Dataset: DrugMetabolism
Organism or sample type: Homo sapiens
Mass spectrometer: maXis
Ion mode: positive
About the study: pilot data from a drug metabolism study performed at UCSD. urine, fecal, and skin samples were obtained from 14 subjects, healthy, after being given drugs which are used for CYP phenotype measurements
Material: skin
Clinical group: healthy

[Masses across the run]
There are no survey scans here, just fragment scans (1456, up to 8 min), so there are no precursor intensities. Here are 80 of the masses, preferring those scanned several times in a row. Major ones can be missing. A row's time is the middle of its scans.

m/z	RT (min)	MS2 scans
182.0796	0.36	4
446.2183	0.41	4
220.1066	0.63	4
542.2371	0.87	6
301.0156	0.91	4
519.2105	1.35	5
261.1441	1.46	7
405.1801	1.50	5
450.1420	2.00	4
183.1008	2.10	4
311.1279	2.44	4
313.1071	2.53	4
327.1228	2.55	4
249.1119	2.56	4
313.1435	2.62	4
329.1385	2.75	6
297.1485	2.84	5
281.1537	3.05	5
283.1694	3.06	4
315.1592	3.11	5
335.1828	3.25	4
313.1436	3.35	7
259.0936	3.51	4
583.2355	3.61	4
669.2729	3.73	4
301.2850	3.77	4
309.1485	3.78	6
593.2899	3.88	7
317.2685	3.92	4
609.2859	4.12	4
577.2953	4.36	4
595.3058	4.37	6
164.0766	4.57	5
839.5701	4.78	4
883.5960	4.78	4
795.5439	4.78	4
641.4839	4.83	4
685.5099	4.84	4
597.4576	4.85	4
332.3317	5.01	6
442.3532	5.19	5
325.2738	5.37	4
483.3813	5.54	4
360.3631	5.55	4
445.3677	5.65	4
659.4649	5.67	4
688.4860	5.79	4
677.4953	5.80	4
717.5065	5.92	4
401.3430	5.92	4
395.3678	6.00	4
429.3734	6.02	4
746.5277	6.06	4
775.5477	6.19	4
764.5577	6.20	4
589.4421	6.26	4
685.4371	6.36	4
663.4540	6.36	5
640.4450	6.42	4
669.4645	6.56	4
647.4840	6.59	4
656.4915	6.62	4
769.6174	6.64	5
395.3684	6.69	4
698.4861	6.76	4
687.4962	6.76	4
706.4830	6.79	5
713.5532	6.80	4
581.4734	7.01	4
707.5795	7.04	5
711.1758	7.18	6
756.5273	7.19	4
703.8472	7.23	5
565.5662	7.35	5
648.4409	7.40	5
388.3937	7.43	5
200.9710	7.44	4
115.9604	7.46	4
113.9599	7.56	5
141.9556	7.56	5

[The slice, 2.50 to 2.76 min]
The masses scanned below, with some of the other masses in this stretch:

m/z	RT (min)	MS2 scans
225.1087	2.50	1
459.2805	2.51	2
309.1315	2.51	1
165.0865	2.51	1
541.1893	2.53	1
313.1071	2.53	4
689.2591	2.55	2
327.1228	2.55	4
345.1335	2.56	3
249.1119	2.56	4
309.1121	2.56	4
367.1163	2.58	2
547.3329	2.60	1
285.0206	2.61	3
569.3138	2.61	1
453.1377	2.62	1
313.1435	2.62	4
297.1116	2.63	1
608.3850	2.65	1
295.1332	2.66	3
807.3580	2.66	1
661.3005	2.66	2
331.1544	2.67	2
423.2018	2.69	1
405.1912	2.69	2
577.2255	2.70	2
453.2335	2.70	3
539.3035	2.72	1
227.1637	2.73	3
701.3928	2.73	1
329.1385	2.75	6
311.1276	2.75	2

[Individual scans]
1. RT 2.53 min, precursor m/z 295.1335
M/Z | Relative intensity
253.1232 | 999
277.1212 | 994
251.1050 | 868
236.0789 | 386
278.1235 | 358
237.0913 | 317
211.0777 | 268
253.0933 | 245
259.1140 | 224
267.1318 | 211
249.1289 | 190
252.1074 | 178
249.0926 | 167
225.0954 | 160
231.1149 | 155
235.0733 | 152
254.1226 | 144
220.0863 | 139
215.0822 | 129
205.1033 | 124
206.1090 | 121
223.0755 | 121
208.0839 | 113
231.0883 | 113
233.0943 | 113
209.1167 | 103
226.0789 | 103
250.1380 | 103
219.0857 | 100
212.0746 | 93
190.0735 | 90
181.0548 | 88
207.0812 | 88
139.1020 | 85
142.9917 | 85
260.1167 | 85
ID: Ion formula probably C19H19O3+. Confidence 0.83.
Peak assignments: 207.0812 C15H11O+; 223.0755 C15H11O2+; 231.1149 C18H15+; 233.0943 C17H13O+; 235.0733 C16H11O2+; 237.0913 C16H13O2+; 249.1289 C18H17O+; 251.1050 C17H15O2+; 253.1232 C17H17O2+; 277.1212 C19H17O2+

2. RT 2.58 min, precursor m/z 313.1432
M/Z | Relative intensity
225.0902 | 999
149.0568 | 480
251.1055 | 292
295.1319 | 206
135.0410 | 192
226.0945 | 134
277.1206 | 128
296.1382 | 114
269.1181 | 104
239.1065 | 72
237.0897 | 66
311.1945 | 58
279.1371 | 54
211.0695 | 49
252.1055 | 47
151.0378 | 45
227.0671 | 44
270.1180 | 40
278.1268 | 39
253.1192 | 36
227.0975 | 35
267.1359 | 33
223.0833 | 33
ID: Composition C19H21O4+; not identified further. Confidence 0.99.
Peak assignments: 151.0378 C8H7O3+; 225.0902 C15H13O2+; 227.0671 C14H11O3+; 237.0897 C16H13O2+; 239.1065 C16H15O2+; 251.1055 C17H15O2+; 269.1181 C17H17O3+; 277.1206 C19H17O2+; 295.1319 C19H19O3+
Chance of each structure for C19H20O4 [M+H]+: 0.11 O=C1CCc2ccc(cc2)Oc2cc(ccc2O)CCC(O)C1; 0.89 not listed

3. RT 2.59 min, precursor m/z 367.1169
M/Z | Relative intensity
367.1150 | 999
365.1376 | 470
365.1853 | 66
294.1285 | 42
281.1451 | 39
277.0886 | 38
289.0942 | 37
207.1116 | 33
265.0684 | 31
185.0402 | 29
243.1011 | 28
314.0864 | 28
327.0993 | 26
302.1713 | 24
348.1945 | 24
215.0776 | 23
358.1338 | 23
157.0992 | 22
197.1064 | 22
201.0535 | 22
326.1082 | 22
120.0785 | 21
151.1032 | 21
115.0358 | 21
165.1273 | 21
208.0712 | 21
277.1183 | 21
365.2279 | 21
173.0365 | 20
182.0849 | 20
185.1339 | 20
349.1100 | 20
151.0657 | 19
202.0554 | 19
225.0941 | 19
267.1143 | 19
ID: Ion formula probably C19H20NaO6+. This ion alone may not settle the call.

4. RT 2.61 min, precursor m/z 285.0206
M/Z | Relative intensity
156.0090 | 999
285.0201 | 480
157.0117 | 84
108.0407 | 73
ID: [M+H]+ of C10H9ClN4O2S, probably Sulfachloropyridazine, Nc1ccc(S(=O)(=O)Nc2ccc(Cl)nn2)cc1. Confidence 0.90. Likely class: Benzene and substituted derivatives.
Chance of each structure for C10H9ClN4O2S [M+H]+: 0.90 Sulfachloropyridazine, Nc1ccc(S(=O)(=O)Nc2ccc(Cl)nn2)cc1; 0.04 Sulfaclozine, Nc1ccc(S(=O)(=O)Nc2cncc(Cl)n2)cc1; 0.06 not listed

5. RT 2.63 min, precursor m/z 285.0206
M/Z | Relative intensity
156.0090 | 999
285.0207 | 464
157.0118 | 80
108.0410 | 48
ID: [M+H]+ of C10H9ClN4O2S, probably Sulfachloropyridazine, Nc1ccc(S(=O)(=O)Nc2ccc(Cl)nn2)cc1. Confidence 0.89. Likely class: Benzene and substituted derivatives.
Chance of each structure for C10H9ClN4O2S [M+H]+: 0.89 Sulfachloropyridazine, Nc1ccc(S(=O)(=O)Nc2ccc(Cl)nn2)cc1; 0.04 Sulfaclozine, Nc1ccc(S(=O)(=O)Nc2cncc(Cl)n2)cc1; 0.07 not listed

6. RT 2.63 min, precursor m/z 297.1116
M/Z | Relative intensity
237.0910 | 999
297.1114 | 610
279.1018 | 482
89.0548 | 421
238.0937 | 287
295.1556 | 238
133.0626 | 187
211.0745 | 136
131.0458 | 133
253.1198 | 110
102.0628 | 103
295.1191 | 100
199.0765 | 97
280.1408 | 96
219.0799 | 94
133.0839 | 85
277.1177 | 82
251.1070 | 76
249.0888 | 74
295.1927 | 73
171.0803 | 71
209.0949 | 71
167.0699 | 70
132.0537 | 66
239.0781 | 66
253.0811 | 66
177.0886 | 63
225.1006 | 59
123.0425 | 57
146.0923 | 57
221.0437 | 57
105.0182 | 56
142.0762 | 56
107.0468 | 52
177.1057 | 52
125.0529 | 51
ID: Ion formula probably C18H17O4+. Confidence 0.82.
Peak assignments: 105.0182 C3H5O4+; 123.0425 C7H7O2+; 133.0626 C9H9O+; 167.0699 C9H11O3+; 171.0803 C12H11O+; 177.0886 C11H13O2+; 199.0765 C13H11O2+; 209.0949 C15H13O+; 211.0745 C14H11O2+; 219.0799 C16H11O+; 237.0910 C16H13O2+; 249.0888 C17H13O2+; 251.1070 C17H15O2+; 253.1198 C17H17O2+; 279.1018 C18H15O3+; 297.1114 precursor

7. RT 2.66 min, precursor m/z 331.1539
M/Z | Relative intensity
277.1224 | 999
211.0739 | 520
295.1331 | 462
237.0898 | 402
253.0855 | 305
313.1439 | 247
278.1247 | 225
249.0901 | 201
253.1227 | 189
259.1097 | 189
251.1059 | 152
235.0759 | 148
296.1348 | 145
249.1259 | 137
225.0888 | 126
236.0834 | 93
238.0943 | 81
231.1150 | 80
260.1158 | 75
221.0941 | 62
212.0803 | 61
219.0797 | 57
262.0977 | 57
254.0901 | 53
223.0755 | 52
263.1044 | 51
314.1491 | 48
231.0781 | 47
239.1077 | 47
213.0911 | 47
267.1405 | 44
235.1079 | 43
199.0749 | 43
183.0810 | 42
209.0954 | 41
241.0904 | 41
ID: Composition C19H23O5+; not identified further. Confidence 1.00.
Peak assignments: 183.0810 C13H11O+; 199.0749 C13H11O2+; 209.0954 C15H13O+; 211.0739 C14H11O2+; 213.0911 C14H13O2+; 219.0797 C16H11O+; 221.0941 C16H13O+; 225.0888 C15H13O2+; 231.0781 C17H11O+; 231.1150 C18H15+; 235.0759 C16H11O2+; 237.0898 C16H13O2+; 239.1077 C16H15O2+; 249.0901 C17H13O2+; 249.1259 C18H17O+; 251.1059 C17H15O2+; 253.0855 C16H13O3+; 253.1227 C17H17O2+; 259.1097 C19H15O+; 263.1044 C18H15O2+; 277.1224 C19H17O2+; 295.1331 C19H19O3+; 313.1439 C19H21O4+

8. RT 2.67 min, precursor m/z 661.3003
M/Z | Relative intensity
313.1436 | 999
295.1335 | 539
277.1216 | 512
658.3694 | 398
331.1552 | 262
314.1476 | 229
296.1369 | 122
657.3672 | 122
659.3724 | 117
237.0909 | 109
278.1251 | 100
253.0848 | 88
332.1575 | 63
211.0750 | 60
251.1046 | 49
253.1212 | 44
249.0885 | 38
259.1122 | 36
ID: Composition C38H45O10+; not identified further. Confidence 0.98.
Peak assignments: 211.0750 C14H11O2+; 237.0909 C16H13O2+; 251.1046 C17H15O2+; 253.0848 C16H13O3+; 253.1212 C17H17O2+; 277.1216 C19H17O2+; 295.1335 C19H19O3+; 313.1436 C19H21O4+

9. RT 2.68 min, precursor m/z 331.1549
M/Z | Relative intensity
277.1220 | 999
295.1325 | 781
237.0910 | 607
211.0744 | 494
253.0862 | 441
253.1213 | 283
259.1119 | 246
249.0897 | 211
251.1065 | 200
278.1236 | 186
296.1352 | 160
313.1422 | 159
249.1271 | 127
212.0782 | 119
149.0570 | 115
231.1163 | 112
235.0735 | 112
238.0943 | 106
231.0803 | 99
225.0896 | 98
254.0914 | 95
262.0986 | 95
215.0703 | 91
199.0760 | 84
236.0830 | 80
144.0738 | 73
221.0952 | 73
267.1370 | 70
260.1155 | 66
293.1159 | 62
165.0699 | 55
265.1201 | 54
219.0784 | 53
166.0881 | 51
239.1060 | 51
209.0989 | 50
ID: Tentatively Oc1ccc2cc1-c1cc(ccc1O)CC(O)C(O)CCC(O)C2 or a related isomer (C19H22O5, [M+H]+). Confidence 0.51.
Peak assignments: 165.0699 C13H9+; 199.0760 C13H11O2+; 211.0744 C14H11O2+; 215.0703 C13H11O3+; 219.0784 C16H11O+; 221.0952 C16H13O+; 225.0896 C15H13O2+; 231.0803 C17H11O+; 231.1163 C18H15+; 235.0735 C16H11O2+; 237.0910 C16H13O2+; 239.1060 C16H15O2+; 249.0897 C17H13O2+; 249.1271 C18H17O+; 251.1065 C17H15O2+; 253.0862 C16H13O3+; 253.1213 C17H17O2+; 259.1119 C19H15O+; 265.1201 C18H17O2+; 267.1370 C18H19O2+; 277.1220 C19H17O2+; 295.1325 C19H19O3+; 313.1422 C19H21O4+
Chance of each structure for C19H22O5 [M+H]+: 0.24 Oc1ccc2cc1-c1cc(ccc1O)CC(O)C(O)CCC(O)C2; 0.09 Oc1ccc2cc1-c1cc(ccc1O)CC(O)C(O)CC(O)CC2; 0.67 not listed

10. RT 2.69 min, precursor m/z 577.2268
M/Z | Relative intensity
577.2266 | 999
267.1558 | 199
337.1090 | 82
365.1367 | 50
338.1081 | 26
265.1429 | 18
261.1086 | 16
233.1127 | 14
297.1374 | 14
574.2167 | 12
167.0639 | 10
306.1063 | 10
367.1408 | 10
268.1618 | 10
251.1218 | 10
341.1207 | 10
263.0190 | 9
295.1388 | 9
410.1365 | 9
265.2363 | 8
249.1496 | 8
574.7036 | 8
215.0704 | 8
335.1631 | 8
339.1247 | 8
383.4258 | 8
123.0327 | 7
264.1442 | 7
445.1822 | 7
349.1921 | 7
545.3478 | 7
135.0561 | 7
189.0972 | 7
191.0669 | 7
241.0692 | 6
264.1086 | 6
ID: Ion C27H38NaO12+, likely [M+Na]+ of C27H38O12; structure open. This ion alone may not settle the call. Confidence 0.82.
Peak assignments: 233.1127 C12H18NaO3+; 249.1496 C15H21O3+; 251.1218 C12H20NaO4+; 263.0190 C12H7O7+; 265.1429 C15H21O4+; 295.1388 C12H23O8+; 577.2266 precursor

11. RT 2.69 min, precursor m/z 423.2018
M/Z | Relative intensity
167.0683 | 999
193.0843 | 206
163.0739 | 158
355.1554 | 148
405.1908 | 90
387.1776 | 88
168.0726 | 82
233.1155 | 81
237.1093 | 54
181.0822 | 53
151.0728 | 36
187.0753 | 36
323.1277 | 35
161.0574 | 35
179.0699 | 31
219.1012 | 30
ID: Tentatively 5,5'-Dimethoxysecoisolariciresinol, COc1cc(CC(CO)C(CO)Cc2cc(OC)c(O)c(OC)c2)cc(OC)c1O (C22H30O8, [M+H]+). Confidence 0.58. Likely class: Dibenzylbutane lignans.
Peak assignments: 163.0739 C10H11O2+; 167.0683 C9H11O3+; 193.0843 C11H13O3+; 233.1155 C14H17O3+; 237.1093 C13H17O4+; 355.1554 C21H23O5+; 387.1776 C22H27O6+; 405.1908 C22H29O7+
Chance of each structure for C22H30O8 [M+H]+: 0.58 5,5'-Dimethoxysecoisolariciresinol, COc1cc(CC(CO)C(CO)Cc2cc(OC)c(O)c(OC)c2)cc(OC)c1O; 0.42 not listed

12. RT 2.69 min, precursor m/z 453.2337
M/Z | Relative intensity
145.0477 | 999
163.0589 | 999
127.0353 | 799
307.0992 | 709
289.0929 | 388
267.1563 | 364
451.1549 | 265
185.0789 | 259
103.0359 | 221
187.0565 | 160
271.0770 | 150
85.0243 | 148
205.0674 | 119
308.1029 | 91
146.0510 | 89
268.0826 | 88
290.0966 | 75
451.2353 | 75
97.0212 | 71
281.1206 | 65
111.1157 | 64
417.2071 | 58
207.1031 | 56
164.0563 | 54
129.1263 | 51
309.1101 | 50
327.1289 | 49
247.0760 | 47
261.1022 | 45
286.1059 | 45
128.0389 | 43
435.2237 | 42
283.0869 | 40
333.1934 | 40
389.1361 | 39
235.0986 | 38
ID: Ion formula probably C20H37O11+. The call may need more than this one scan. Confidence 0.71.
Peak assignments: 111.1157 C8H15+; 129.1263 C8H17O+; 145.0477 C6H9O4+; 163.0589 C6H11O5+; 185.0789 C9H13O4+; 247.0760 C17H11O2+; 281.1206 C11H21O8+; 307.0992 C12H19O9+; 327.1289 C12H23O10+; 417.2071 C20H33O9+; 435.2237 C20H35O10+

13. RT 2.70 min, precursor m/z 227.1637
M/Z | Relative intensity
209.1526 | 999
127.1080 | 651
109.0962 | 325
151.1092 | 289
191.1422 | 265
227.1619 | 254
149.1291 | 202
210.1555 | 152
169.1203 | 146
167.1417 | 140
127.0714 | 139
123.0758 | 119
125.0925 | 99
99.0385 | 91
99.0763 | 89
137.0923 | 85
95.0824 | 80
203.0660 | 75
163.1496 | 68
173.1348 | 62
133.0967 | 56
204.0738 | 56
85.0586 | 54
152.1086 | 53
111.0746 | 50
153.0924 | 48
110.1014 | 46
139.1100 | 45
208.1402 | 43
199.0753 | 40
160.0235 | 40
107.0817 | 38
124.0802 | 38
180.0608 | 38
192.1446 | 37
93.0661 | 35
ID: Composition C13H23O3+; not identified further. A better scan would help confirm this. Much of the strong signal is not assigned to this ion.

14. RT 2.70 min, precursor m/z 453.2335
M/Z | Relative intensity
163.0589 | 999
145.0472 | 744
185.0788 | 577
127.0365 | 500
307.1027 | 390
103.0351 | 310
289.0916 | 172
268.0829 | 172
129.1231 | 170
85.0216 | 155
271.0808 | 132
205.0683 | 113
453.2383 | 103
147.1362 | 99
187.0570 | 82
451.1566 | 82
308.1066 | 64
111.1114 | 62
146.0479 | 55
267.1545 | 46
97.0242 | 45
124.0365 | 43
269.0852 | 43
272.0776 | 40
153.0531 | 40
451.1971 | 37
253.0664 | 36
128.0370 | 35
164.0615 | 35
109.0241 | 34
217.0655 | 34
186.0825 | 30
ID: Ion formula probably C20H37O11+. The call may need more than this one scan. Confidence 0.59.
Peak assignments: 145.0472 C6H9O4+; 147.1362 C8H19O2+; 163.0589 C6H11O5+; 185.0788 C9H13O4+; 205.0683 C8H13O6+; 307.1027 C12H19O9+

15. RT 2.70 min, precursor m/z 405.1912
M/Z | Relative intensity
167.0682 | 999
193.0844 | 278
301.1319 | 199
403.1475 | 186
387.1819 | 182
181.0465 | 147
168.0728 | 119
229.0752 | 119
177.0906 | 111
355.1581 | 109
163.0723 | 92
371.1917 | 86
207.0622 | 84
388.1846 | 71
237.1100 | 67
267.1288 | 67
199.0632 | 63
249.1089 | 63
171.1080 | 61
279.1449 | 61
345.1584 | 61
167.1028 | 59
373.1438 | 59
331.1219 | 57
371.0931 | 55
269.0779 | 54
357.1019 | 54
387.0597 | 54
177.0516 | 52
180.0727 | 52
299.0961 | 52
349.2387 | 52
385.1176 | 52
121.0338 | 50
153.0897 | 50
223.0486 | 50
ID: Appears at about the same time as scan 11, and the two masses fit one molecule, C22H30O8, as [M+H]+ there and [M+H-H2O]+ here. So this ion is probably C22H29O7+.
Peak assignments: 153.0897 C9H13O2+; 167.0682 C9H11O3+; 177.0906 C11H13O2+; 193.0844 C11H13O3+; 207.0622 C11H11O4+; 237.1100 C13H17O4+; 249.1089 C14H17O4+; 279.1449 C12H23O7+; 387.1819 C22H27O6+

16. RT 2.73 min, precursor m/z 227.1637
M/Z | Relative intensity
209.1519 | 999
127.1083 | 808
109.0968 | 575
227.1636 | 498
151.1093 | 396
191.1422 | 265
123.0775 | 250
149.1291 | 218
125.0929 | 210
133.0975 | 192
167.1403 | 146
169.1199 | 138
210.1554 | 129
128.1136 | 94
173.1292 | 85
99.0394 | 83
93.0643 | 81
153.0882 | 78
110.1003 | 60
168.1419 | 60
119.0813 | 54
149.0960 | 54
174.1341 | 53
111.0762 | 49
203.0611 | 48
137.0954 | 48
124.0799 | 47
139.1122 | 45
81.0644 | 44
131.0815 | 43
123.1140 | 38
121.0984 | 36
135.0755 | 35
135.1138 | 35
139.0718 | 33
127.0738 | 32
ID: Composition C13H23O3+; not identified further. A better scan would help confirm this. Much of the strong signal is not assigned to this ion.

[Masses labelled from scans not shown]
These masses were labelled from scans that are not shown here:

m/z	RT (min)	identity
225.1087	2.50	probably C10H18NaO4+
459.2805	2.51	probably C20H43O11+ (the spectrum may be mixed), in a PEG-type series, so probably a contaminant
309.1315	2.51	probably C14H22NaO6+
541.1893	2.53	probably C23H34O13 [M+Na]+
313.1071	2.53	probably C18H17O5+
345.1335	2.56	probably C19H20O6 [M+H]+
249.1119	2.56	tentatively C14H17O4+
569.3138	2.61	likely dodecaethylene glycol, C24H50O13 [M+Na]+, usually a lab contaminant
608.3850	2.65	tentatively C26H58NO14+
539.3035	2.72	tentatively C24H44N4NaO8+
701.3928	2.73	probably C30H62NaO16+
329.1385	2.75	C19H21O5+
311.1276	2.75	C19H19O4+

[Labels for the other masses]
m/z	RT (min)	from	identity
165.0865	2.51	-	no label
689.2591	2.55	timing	probably [2M+H]+ of the molecule that gives 345.1335 (C19H20O6)
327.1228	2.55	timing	probably [M+H-H2O]+ of the molecule that gives 345.1335 (C19H20O6)
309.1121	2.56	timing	probably [M+H-2H2O]+ of the molecule that gives 345.1335 (C19H20O6)
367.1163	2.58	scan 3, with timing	probably [M+Na]+ of the molecule that gives 345.1335 (C19H20O6)
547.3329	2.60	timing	probably [M+H]+ of the molecule that gives 569.3138 (likely dodecaethylene glycol), usually a lab contaminant
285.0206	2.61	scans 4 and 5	likely Sulfachloropyridazine, C10H9ClN4O2S [M+H]+, often an added standard
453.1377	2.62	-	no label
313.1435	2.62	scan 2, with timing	probably [M+H-H2O]+ of the molecule that gives 331.1544 (tentatively Oc1ccc2cc1-c1cc(ccc1O)CC(O)C(O)CCC(O)C2 or an isomer)
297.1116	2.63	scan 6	tentatively C18H17O4+
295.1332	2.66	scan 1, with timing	probably [M+H-2H2O]+ of the molecule that gives 331.1544 (tentatively Oc1ccc2cc1-c1cc(ccc1O)CC(O)C(O)CCC(O)C2 or an isomer)
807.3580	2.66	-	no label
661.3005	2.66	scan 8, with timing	probably [2M+H]+ of the molecule that gives 331.1544 (tentatively Oc1ccc2cc1-c1cc(ccc1O)CC(O)C(O)CCC(O)C2 or an isomer)
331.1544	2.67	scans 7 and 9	tentatively Oc1ccc2cc1-c1cc(ccc1O)CC(O)C(O)CCC(O)C2 or an isomer, C19H22O5 [M+H]+
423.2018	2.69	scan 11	tentatively 5,5'-Dimethoxysecoisolariciresinol, C22H30O8 [M+H]+
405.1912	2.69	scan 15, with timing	probably [M+H-H2O]+ of the molecule that gives 423.2018 (tentatively 5,5'-Dimethoxysecoisolariciresinol)
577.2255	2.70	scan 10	probably C27H38O12 [M+Na]+
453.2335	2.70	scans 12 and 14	tentatively C20H37O11+
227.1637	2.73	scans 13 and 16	probably C13H23O3+ (the spectrum may be mixed)

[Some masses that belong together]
- At 2.56 min, 5 masses probably come from one molecule, C19H20O6: 345.1335 [M+H]+, 367.1163 [M+Na]+, 327.1228 [M+H-H2O]+, 309.1121 [M+H-2H2O]+ and 689.2591 [2M+H]+.
- At 2.61 min, 2 masses probably come from one molecule, likely dodecaethylene glycol (C24H50O13), usually a lab contaminant: 569.3138 [M+Na]+ and 547.3329 [M+H]+.
- At 2.67 min, 4 masses probably come from one molecule, tentatively Oc1ccc2cc1-c1cc(ccc1O)CC(O)C(O)CCC(O)C2 or an isomer (C19H22O5): 331.1544 [M+H]+, 313.1435 [M+H-H2O]+, 295.1332 [M+H-2H2O]+ and 661.3005 [2M+H]+.
- At 2.69 min, 2 masses probably come from one molecule, tentatively 5,5'-Dimethoxysecoisolariciresinol (C22H30O8): 423.2018 [M+H]+ and 405.1912 [M+H-H2O]+.